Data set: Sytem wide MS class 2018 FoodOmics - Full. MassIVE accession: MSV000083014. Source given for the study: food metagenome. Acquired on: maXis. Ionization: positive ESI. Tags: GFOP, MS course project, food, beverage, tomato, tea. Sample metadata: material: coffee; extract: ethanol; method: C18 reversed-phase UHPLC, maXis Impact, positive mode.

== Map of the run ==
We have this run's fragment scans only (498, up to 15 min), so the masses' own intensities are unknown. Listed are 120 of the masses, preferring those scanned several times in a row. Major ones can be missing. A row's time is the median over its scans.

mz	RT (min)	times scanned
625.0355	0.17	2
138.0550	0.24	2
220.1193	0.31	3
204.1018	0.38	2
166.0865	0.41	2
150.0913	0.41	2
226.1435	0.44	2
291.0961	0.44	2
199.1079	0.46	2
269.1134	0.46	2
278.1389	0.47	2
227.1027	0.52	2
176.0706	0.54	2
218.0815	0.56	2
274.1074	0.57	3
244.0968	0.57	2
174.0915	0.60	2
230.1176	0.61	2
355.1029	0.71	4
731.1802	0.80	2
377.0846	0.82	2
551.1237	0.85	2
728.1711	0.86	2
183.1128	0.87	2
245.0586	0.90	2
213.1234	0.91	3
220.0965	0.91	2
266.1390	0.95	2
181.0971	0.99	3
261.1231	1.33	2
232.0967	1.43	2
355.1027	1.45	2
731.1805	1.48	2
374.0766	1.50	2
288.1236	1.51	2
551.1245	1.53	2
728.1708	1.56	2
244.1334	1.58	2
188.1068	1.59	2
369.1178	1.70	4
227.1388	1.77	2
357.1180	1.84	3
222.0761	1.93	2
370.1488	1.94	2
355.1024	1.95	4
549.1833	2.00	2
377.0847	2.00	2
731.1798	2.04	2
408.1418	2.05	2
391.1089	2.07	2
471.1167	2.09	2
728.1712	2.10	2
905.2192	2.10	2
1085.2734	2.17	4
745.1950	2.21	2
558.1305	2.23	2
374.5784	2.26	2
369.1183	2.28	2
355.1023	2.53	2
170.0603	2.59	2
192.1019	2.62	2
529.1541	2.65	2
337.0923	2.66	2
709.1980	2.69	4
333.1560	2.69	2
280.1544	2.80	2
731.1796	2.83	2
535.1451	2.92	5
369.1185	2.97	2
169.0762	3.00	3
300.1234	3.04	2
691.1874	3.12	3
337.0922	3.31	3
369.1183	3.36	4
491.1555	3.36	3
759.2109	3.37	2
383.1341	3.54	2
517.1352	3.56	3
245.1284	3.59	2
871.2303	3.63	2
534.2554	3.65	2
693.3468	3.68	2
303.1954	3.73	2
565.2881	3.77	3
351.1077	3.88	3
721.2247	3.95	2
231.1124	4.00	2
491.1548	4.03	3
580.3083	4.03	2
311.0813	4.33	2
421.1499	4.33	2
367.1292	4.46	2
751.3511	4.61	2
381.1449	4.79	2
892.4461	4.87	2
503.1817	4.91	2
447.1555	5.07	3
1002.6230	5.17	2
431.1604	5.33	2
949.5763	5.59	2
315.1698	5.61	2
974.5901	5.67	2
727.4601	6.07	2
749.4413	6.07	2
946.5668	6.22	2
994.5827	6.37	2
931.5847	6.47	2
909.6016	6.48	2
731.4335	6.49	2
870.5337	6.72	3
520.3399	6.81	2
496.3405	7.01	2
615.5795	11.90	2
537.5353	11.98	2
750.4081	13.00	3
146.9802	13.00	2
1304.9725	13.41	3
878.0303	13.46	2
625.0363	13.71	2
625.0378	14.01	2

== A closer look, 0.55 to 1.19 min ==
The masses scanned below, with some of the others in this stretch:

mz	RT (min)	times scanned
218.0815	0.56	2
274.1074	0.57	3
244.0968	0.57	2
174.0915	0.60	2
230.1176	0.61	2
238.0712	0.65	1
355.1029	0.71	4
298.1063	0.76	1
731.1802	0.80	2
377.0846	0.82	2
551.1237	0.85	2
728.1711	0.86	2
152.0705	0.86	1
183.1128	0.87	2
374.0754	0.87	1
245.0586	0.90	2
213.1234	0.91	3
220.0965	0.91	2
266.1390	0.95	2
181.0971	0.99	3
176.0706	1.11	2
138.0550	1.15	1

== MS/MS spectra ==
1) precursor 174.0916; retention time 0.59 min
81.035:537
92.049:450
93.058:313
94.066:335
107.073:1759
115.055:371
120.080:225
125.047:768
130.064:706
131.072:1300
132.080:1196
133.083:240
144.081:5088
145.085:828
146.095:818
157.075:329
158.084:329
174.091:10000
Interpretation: Composition C11H12NO+; not identified further. A better scan would help confirm this.
Peak assignments:
  92.049: C6H6N+ (C5H6O lost)
  94.066: C6H8N+ (C5H4O lost)
  107.073: C7H9N+•
  115.055: C9H7+ (C2H5NO lost)
  120.080: C8H10N+ (C3H2O lost)
  130.064: C9H8N+ (C2H4O lost)
  131.072: C9H9N+•
  144.081: C10H10N+ (CH2O lost)
  174.091: precursor

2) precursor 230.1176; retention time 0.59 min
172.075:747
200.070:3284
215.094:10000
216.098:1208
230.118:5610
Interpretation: Ion C14H16NO2+, likely [M+H]+ of C14H15NO2; structure open.
Peak assignments:
  200.070: C12H10NO2+ (C2H6 lost)
  215.094: C13H13NO2+•
  230.118: precursor

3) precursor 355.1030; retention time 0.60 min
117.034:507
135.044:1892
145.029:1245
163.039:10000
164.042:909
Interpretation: [M+H]+, C16H18O9, O=C(C=Cc1ccc(O)c(O)c1)OC1CC(O)(C(=O)O)CC(O)C1O, Chlorogenic Acid [level 2] The isomer Cryptochlorogenic acid (O=C(C=Cc1ccc(O)c(O)c1)OC1C(O)CC(O)(C(=O)O)CC1O) fits about as well. Belongs to Organic oxygen compounds / Organooxygen compounds.
Peak assignments:
  117.034: C8H5O+
  135.044: C8H7O2+
  145.029: C9H5O2+

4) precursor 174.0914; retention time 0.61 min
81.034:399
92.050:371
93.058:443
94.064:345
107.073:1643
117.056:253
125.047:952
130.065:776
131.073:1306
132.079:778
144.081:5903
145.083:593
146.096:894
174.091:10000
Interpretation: Composition C11H12NO+; not identified further.
Peak assignments:
  81.034: C5H5O+ (C6H7N lost)
  92.050: C6H6N+ (C5H6O lost)
  107.073: C7H9N+•
  130.065: C9H8N+ (C2H4O lost)
  131.073: C9H9N+•
  144.081: C10H10N+ (CH2O lost)
  146.096: C10H12N+ (CO lost)
  174.091: precursor
Ranked candidates:
  0.06 C[n+]1cccc(Cc2ccco2)c1 as [M]+ (in silico)
  0.04 5-(furan-2-ylmethyl)-2-methylpyridine, Cc1ccc(Cc2ccco2)cn1 as [M+H]+
  0.90 something else

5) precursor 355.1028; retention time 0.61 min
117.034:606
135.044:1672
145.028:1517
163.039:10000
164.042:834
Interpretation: Chlorogenic Acid, C16H18O9, [M+H]+, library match (level 2). SMILES O=C(C=Cc1ccc(O)c(O)c1)OC1CC(O)(C(=O)O)CC(O)C1O Alternative with the same formula: Cryptochlorogenic acid (O=C(C=Cc1ccc(O)c(O)c1)OC1C(O)CC(O)(C(=O)O)CC1O). Belongs to Organooxygen compounds.
Peak assignments:
  117.034: C8H5O+
  135.044: C8H7O2+
  145.028: C9H5O2+

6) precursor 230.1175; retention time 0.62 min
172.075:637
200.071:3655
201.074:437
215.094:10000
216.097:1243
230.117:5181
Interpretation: Ion C14H16NO2+, likely [M+H]+ of C14H15NO2; structure open.
Peak assignments:
  172.075: C11H10NO+ (C3H6O lost)
  200.071: C12H10NO2+ (C2H6 lost)
  215.094: C13H13NO2+•
  230.117: precursor

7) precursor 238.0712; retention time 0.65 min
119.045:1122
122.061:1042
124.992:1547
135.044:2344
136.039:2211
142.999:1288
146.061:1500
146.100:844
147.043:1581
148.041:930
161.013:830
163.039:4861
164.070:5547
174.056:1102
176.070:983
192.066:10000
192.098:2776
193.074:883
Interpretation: Ion C11H12NO5+, likely [M+H]+ of C11H11NO5; structure open.
Peak assignments:
  122.061: C7H8NO+
  135.044: C8H7O2+
  136.039: C7H6NO2+
  146.061: C9H8NO+ (C2H4O4 lost)
  147.043: C9H7O2+ (C2H5NO3 lost)
  164.070: C9H10NO2+ (C2H2O3 lost)
  176.070: C10H10NO2+ (CH2O3 lost)
  192.066: C10H10NO3+ (CH2O2 lost)

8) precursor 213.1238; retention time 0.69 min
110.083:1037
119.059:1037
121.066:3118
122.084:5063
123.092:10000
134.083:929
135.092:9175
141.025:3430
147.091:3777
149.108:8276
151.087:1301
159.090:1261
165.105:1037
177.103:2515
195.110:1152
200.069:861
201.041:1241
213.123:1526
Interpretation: Ion C10H17N2O3+, likely [M+H]+ of C10H16N2O3; structure open. Likely class: Diazines.
Peak assignments:
  122.084: C7H10N2+•
  123.092: C7H11N2+ (C3H6O3 lost)
  135.092: C8H11N2+ (C2H6O3 lost)
  147.091: C9H11N2+
  149.108: C9H13N2+ (CH2O2 + H2O lost)
  151.087: C8H11N2O+ (C2H6O2 lost)
  177.103: C10H13N2O+ (2 H2O lost)
  213.123: precursor
Ranked candidates for C10H16N2O3 [M+H]+:
  0.13 4-(5,6-dimethylpyrazin-2-yl)butane-1,2,3-triol, Cc1ncc(CC(O)C(O)CO)nc1C
  0.06 Cc1cnc(C)c(CC(O)C(O)CO)n1 (in silico)
  0.03 Cc1cnc(CC(O)C(O)CO)c(C)n1 (in silico)
  0.78 something else

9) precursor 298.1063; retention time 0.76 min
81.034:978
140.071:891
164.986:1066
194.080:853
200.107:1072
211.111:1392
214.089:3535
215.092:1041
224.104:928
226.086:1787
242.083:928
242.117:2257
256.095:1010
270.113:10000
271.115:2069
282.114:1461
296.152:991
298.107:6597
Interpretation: Reads as metal adduct ion.

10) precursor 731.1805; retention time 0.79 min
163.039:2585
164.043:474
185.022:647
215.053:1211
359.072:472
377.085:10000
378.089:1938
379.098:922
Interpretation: Composition C32H36NaO18+; not identified further. Likely class: Organooxygen compounds.
Peak assignments:
  215.053: C7H12NaO6+
  377.085: C16H18NaO9+

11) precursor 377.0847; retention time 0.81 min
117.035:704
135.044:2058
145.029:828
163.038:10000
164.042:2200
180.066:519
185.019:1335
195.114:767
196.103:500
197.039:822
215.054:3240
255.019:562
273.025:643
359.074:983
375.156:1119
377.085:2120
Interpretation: Chlorogenic Acid, O=C(C=Cc1ccc(O)c(O)c1)OC1CC(O)(C(=O)O)CC(O)C1O or a close isomer (C16H18O9, [M+Na]+).
Peak assignments:
  135.044: C8H7O2+
  145.029: C9H5O2+
  215.054: C9H11O6+
  273.025: C10H9O9+
  359.074: C16H16NaO8+ (H2O lost)
  377.085: precursor
Ranked candidates for C16H18O9 [M+Na]+:
  0.48 Chlorogenic Acid, O=C(C=Cc1ccc(O)c(O)c1)OC1CC(O)(C(=O)O)CC(O)C1O
  0.13 Cryptochlorogenic acid, O=C(C=Cc1ccc(O)c(O)c1)OC1C(O)CC(O)(C(=O)O)CC1O
  0.05 1-Caffeoylquinic acid, O=C(C=Cc1ccc(O)c(O)c1)OC1(C(=O)O)CC(O)C(O)C(O)C1
  0.34 something else

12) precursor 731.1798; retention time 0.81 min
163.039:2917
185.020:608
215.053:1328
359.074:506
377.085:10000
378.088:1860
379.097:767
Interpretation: Appears at about the same time as scan 11, and together they fit one molecule, C16H18O9, as [M+Na]+ there and [2M+Na]+ here. The ion is then C32H36NaO18+.
Peak assignments:
  215.053: C7H12NaO6+
  359.074: C16H16NaO8+
  377.085: C16H18NaO9+
  379.097: C25H15O4+

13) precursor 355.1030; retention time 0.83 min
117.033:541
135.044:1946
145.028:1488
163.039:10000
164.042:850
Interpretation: Level 2: Chlorogenic Acid | C16H18O9 | [M+H]+ | O=C(C=Cc1ccc(O)c(O)c1)OC1CC(O)(C(=O)O)CC(O)C1O Alternative with the same formula: Cryptochlorogenic acid (O=C(C=Cc1ccc(O)c(O)c1)OC1C(O)CC(O)(C(=O)O)CC1O). Class: Organic oxygen compounds / Organooxygen compounds.
Peak assignments:
  117.033: C8H5O+
  135.044: C8H7O2+
  145.028: C9H5O2+

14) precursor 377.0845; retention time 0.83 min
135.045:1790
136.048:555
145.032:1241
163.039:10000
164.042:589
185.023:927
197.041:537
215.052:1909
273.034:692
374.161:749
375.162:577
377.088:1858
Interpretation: [M+Na]+, C16H18O9, Oc1cc(C=CC(=O)OC2CC(O)(C(=O)O)CC(O)C2O)ccc1O, Chlorogenic Acid [level 2] Ambiguous: Cryptochlorogenic acid (O=C(C=Cc1ccc(O)c(O)c1)OC1C(O)CC(O)(C(=O)O)CC1O) fits too. Compound class: Organooxygen compounds.
Peak assignments:
  135.045: C8H7O2+
  215.052: C7H12NaO6+
  377.088: precursor

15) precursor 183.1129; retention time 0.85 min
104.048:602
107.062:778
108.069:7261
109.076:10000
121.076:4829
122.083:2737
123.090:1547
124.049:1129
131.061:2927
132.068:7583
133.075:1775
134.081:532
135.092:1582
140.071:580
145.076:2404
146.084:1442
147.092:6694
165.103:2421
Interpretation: Ion C9H15N2O2+, likely [M+H]+ of C9H14N2O2; structure open. Likely class: Diazines.
Peak assignments:
  108.069: C6H8N2+•
  109.076: C6H9N2+ (C3H6O2 lost)
  121.076: C7H9N2+ (C2H6O2 lost)
  122.083: C7H10N2+•
  131.061: C8H7N2+
  132.068: C8H8N2+•
  135.092: C8H11N2+ (CH4O2 lost)
  140.071: C7H10NO2+ (C2H5N lost)
  146.084: C9H10N2+•
  147.092: C9H11N2+ (2 H2O lost)
  165.103: C9H13N2O+ (H2O lost)

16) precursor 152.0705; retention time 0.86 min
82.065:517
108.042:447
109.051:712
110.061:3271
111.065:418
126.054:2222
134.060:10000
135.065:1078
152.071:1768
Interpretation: Ion C8H10NO2+, likely [M+H]+ of C8H9NO2; structure open.
Peak assignments:
  82.065: C5H8N+ (C3H2O2 lost)
  110.061: C6H8NO+ (C2H2O lost)
  134.060: C8H8NO+ (H2O lost)
  152.071: precursor

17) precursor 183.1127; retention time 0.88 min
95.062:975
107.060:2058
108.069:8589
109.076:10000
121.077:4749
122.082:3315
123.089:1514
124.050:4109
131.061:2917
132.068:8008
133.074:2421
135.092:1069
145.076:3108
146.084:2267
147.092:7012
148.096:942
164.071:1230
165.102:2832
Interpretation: Ion C9H15N2O2+, likely [M+H]+ of C9H14N2O2; structure open. Likely class: Diazines.
Peak assignments:
  107.060: C6H7N2+ (C3H8O2 lost)
  109.076: C6H9N2+ (C3H6O2 lost)
  131.061: C8H7N2+
  132.068: C8H8N2+•
  135.092: C8H11N2+ (CH4O2 lost)
  146.084: C9H10N2+•
  147.092: C9H11N2+ (2 H2O lost)
  165.102: C9H13N2O+ (H2O lost)

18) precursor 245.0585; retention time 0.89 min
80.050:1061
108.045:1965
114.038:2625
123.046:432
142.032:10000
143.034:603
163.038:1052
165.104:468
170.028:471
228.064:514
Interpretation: Ion C9H13N2O4S+, likely [M+H]+ of C9H12N2O4S; structure open. Likely class: Carboxylic acids and derivatives.
Peak assignments:
  80.050: C5H6N+
  108.045: C6H6NO+
  114.038: C5H8NS+
  142.032: C6H8NOS+
  170.028: C7H8NO2S+ (C2H5NO2 lost)
Ranked candidates for C9H12N2O4S [M+H]+:
  0.10 O=C(O)CNC(=O)C1CSC2CCC(=O)N21 (in silico)
  0.05 O=C(O)CNC(=O)C12CCC(=O)N1CCS2 (in silico)
  0.85 something else

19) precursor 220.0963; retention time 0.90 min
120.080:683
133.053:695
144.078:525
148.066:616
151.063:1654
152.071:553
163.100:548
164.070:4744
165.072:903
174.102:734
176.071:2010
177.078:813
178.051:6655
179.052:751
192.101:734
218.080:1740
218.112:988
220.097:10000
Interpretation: Best ion formula, uncertain: C12H14NO3+. This spectrum alone may not be enough to confirm it.
Peak assignments:
  151.063: C8H9NO2+•
  152.071: C8H10NO2+ (C4H4O lost)
  164.070: C9H10NO2+ (C3H4O lost)
  176.071: C10H10NO2+ (C2H4O lost)
  177.078: C10H11NO2+•
  178.051: C9H8NO3+ (C3H6 lost)
  220.097: precursor

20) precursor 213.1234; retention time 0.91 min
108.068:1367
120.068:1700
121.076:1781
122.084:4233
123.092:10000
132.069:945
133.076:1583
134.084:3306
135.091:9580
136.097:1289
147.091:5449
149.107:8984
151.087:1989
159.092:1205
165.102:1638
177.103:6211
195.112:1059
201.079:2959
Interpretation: Ion C10H17N2O3+, likely [M+H]+ of C10H16N2O3; structure open. Likely class: Diazines.
Peak assignments:
  108.068: C6H8N2+•
  120.068: C7H8N2+•
  121.076: C7H9N2+ (C3H8O3 lost)
  122.084: C7H10N2+•
  123.092: C7H11N2+ (C3H6O3 lost)
  133.076: C8H9N2+
  134.084: C8H10N2+•
  135.091: C8H11N2+ (C2H6O3 lost)
  147.091: C9H11N2+
  149.107: C9H13N2+ (CH2O2 + H2O lost)
  151.087: C8H11N2O+ (C2H6O2 lost)
  159.092: C10H11N2+ (3 H2O lost)
  165.102: C9H13N2O+ (CH4O2 lost)
Ranked candidates for C10H16N2O3 [M+H]+:
  0.13 4-(5,6-dimethylpyrazin-2-yl)butane-1,2,3-triol, Cc1ncc(CC(O)C(O)CO)nc1C
  0.06 Cc1cnc(C)c(CC(O)C(O)CO)n1 (in silico)
  0.03 Cc1cnc(CC(O)C(O)CO)c(C)n1 (in silico)
  0.78 something else

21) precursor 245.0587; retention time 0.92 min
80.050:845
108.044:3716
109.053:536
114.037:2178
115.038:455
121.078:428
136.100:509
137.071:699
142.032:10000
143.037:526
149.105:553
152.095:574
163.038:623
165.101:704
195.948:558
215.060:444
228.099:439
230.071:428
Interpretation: Ion C9H13N2O4S+, likely [M+H]+ of C9H12N2O4S; structure open. Likely class: Carboxylic acids and derivatives.
Peak assignments:
  80.050: C5H6N+
  108.044: C6H6NO+
  114.037: C5H8NS+
  137.071: C7H9N2O+
  142.032: C6H8NOS+
Ranked candidates for C9H12N2O4S [M+H]+:
  0.10 O=C(O)CNC(=O)C1CSC2CCC(=O)N21 (in silico)
  0.05 O=C(O)CNC(=O)C12CCC(=O)N1CCS2 (in silico)
  0.85 something else

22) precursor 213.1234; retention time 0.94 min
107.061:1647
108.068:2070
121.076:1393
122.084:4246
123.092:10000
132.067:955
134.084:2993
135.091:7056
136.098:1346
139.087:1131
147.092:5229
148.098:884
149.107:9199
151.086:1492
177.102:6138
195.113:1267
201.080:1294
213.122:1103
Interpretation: Ion C10H17N2O3+, likely [M+H]+ of C10H16N2O3; structure open. Likely class: Diazines.
Peak assignments:
  107.061: C6H7N2+
  108.068: C6H8N2+•
  121.076: C7H9N2+ (C3H8O3 lost)
  122.084: C7H10N2+•
  123.092: C7H11N2+ (C3H6O3 lost)
  134.084: C8H10N2+•
  135.091: C8H11N2+ (C2H6O3 lost)
  139.087: C7H11N2O+ (C3H6O2 lost)
  147.092: C9H11N2+
  149.107: C9H13N2+ (CH2O2 + H2O lost)
  151.086: C8H11N2O+ (C2H6O2 lost)
  177.102: C10H13N2O+ (2 H2O lost)
  195.113: C10H15N2O2+ (H2O lost)
  213.122: precursor
Ranked candidates for C10H16N2O3 [M+H]+:
  0.13 4-(5,6-dimethylpyrazin-2-yl)butane-1,2,3-triol, Cc1ncc(CC(O)C(O)CO)nc1C
  0.06 Cc1cnc(C)c(CC(O)C(O)CO)n1 (in silico)
  0.03 Cc1cnc(CC(O)C(O)CO)c(C)n1 (in silico)
  0.78 something else

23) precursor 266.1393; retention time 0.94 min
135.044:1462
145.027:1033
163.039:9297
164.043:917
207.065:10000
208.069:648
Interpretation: Tentative: Caffeoylcholine (C14H20NO4, [M]+), C[N+](C)(C)CCOC(=O)C=Cc1ccc(O)c(O)c1, or a close isomer.
Peak assignments:
  135.044: C8H7O2+
  207.065: C11H11O4+ (C3H9N lost)

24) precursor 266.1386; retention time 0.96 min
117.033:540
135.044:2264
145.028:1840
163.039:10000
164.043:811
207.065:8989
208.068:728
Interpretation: Putatively Caffeoylcholine (C14H20NO4, [M]+): C[N+](C)(C)CCOC(=O)C=Cc1ccc(O)c(O)c1.
Peak assignments:
  117.033: C8H5O+
  135.044: C8H7O2+ (*C=Cc1ccc(O)c(O)c1)
  145.028: C9H5O2+
  207.065: C11H11O4+ (*CCOC(=O)C=Cc1ccc(O)c(O)c1)

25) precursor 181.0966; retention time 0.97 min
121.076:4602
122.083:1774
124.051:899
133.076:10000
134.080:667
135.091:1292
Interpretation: Composition C9H13N2O2+; not identified further.
Peak assignments:
  121.076: C7H9N2+ (C2H4O2 lost)
  122.083: C7H10N2+•
  133.076: C8H9N2+ (CH4O2 lost)
  135.091: C8H11N2+ (CH2O2 lost)

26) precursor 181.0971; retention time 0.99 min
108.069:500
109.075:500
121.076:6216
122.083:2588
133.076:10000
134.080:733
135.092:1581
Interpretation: Composition C9H13N2O2+; not identified further.
Peak assignments:
  109.075: C6H9N2+ (C3H4O2 lost)
  121.076: C7H9N2+ (C2H4O2 lost)
  122.083: C7H10N2+•
  133.076: C8H9N2+ (CH4O2 lost)
  135.092: C8H11N2+ (CH2O2 lost)

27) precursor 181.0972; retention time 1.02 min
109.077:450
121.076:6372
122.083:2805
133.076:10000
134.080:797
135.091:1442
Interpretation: Composition C9H13N2O2+; not identified further.
Peak assignments:
  109.077: C6H9N2+ (C3H4O2 lost)
  121.076: C7H9N2+ (C2H4O2 lost)
  122.083: C7H10N2+•
  133.076: C8H9N2+ (CH4O2 lost)
  135.091: C8H11N2+ (CH2O2 lost)

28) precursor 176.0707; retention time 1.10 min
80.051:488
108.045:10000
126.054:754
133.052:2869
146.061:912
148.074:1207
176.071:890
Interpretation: Ion C10H10NO2+, likely [M+H]+ of C10H9NO2; structure open.
Peak assignments:
  108.045: C6H6NO+ (C4H4O lost)
  126.054: C6H8NO2+ (C4H2 lost)
  133.052: C8H7NO+•
  146.061: C9H8NO+ (CH2O lost)
  176.071: precursor
Ranked candidates for C10H9NO2 [M+H]+:
  0.17 Oc1ccc(Cc2ccco2)nc1 (in silico)
  0.83 something else

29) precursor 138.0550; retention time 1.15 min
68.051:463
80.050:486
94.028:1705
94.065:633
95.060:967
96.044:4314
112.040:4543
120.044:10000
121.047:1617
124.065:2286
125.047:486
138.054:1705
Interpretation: Composition C7H8NO2+; not identified further.
Peak assignments:
  80.050: C5H6N+ (C2H2O2 lost)
  94.028: C5H4NO+ (C2H4O lost)
  94.065: C6H8N+ (CO2 lost)
  96.044: C5H6NO+ (C2H2O lost)
  112.040: C5H6NO2+ (C2H2 lost)
  120.044: C7H6NO+ (H2O lost)
  138.054: precursor

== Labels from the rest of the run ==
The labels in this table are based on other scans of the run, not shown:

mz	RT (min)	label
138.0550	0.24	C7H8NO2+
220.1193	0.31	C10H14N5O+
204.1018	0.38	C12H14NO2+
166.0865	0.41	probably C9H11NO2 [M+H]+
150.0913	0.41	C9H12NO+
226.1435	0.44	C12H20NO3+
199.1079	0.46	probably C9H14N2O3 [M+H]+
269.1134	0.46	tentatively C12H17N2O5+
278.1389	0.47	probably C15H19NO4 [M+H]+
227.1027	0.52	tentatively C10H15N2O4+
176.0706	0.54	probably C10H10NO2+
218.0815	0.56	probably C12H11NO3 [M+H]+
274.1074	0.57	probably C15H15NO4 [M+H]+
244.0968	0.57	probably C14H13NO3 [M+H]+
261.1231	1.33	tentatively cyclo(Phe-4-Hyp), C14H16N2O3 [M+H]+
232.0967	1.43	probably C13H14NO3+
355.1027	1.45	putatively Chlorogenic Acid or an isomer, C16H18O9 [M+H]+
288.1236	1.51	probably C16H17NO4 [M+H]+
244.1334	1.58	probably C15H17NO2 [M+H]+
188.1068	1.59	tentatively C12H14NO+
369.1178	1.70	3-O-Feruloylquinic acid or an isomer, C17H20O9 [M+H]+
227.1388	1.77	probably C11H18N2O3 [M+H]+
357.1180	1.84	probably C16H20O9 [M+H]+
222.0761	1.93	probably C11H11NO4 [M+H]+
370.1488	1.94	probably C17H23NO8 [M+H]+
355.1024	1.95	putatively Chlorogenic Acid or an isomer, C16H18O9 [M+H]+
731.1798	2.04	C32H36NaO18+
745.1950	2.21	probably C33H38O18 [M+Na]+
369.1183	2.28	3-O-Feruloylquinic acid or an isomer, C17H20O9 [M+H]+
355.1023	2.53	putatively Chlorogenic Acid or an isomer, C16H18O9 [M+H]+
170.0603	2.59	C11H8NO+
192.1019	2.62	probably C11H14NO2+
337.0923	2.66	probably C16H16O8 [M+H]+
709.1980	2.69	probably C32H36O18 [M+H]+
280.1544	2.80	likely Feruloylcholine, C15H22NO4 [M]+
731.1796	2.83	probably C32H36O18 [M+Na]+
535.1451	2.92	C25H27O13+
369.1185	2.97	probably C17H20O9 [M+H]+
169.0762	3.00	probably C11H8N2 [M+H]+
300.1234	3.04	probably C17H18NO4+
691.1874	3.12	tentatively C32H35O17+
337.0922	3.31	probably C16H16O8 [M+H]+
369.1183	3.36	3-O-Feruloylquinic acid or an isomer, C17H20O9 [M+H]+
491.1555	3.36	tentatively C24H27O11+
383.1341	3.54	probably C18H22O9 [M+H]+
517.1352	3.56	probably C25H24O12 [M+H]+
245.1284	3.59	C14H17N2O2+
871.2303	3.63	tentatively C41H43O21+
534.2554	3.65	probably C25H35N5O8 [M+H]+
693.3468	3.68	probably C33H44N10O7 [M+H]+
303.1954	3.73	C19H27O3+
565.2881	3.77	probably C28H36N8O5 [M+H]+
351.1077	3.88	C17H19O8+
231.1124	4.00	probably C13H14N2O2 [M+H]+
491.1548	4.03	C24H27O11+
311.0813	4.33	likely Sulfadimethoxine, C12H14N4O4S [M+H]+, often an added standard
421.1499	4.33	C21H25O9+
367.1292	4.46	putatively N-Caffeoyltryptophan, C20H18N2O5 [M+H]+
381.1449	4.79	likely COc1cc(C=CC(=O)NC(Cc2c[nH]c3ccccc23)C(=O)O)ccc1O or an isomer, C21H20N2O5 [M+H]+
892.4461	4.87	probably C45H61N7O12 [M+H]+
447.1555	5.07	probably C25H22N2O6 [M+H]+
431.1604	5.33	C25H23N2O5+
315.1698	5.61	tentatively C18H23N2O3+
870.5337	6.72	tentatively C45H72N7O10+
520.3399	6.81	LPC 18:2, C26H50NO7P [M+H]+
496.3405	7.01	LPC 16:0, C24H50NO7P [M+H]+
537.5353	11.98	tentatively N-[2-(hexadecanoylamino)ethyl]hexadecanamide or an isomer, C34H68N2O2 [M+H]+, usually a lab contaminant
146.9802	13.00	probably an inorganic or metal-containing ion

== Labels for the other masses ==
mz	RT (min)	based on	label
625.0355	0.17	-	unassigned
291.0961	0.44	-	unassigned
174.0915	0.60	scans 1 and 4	probably C11H12NO+
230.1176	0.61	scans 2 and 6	probably C14H15NO2 [M+H]+
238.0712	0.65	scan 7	probably C11H11NO5 [M+H]+
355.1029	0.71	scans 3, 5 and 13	putatively Chlorogenic Acid or an isomer, C16H18O9 [M+H]+
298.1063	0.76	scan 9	probably a metal adduct ion
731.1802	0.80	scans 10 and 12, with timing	probably [2M+Na]+ of the molecule that gives 377.0846 (Chlorogenic Acid or an isomer)
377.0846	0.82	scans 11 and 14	Chlorogenic Acid or an isomer, C16H18O9 [M+Na]+
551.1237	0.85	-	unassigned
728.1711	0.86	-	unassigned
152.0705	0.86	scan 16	probably C8H9NO2 [M+H]+
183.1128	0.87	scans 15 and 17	probably C9H14N2O2 [M+H]+
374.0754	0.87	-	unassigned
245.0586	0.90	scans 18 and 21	probably C9H12N2O4S [M+H]+
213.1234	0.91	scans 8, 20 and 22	probably C10H16N2O3 [M+H]+
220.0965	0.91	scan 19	tentatively C12H14NO3+
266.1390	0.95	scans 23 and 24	putatively Caffeoylcholine, C14H20NO4 [M]+
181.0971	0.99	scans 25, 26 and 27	C9H13N2O2+
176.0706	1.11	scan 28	probably C10H9NO2 [M+H]+
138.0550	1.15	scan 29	C7H8NO2+
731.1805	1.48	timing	probably [2M+Na]+ of the molecule that gives 355.1027 (putatively Chlorogenic Acid or an isomer)
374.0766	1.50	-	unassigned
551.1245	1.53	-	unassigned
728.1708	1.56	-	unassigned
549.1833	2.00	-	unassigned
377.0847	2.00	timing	probably [M+Na]+ of the molecule that gives 355.1024 (putatively Chlorogenic Acid or an isomer)
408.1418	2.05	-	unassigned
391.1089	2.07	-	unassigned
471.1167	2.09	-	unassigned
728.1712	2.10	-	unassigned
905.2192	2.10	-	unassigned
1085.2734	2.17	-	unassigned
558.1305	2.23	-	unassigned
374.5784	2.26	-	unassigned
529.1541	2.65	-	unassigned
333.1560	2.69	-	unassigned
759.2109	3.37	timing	probably [2M+Na]+ of the molecule that gives 369.1183 (3-O-Feruloylquinic acid or an isomer)
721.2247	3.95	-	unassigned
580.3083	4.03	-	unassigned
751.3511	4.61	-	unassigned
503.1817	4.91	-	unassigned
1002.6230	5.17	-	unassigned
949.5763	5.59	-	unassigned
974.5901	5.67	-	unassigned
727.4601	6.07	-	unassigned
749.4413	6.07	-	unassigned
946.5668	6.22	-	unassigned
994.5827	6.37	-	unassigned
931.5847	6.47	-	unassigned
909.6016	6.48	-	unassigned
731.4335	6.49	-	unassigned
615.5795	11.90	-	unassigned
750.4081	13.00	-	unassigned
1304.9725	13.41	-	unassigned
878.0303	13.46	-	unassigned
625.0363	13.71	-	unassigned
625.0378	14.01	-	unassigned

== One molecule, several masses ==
- At 0.82 min, 2 masses probably come from one molecule, Chlorogenic Acid or an isomer (C16H18O9): 377.0846 [M+Na]+ and 731.1802 [2M+Na]+.
- At 1.45 min, 2 masses probably come from one molecule, putatively Chlorogenic Acid or an isomer (C16H18O9): 355.1027 [M+H]+ and 731.1805 [2M+Na]+.
- At 1.95 min, 2 masses probably come from one molecule, putatively Chlorogenic Acid or an isomer (C16H18O9): 355.1024 [M+H]+ and 377.0847 [M+Na]+.
- At 3.36 min, 2 masses probably come from one molecule, 3-O-Feruloylquinic acid or an isomer (C17H20O9): 369.1183 [M+H]+ and 759.2109 [2M+Na]+.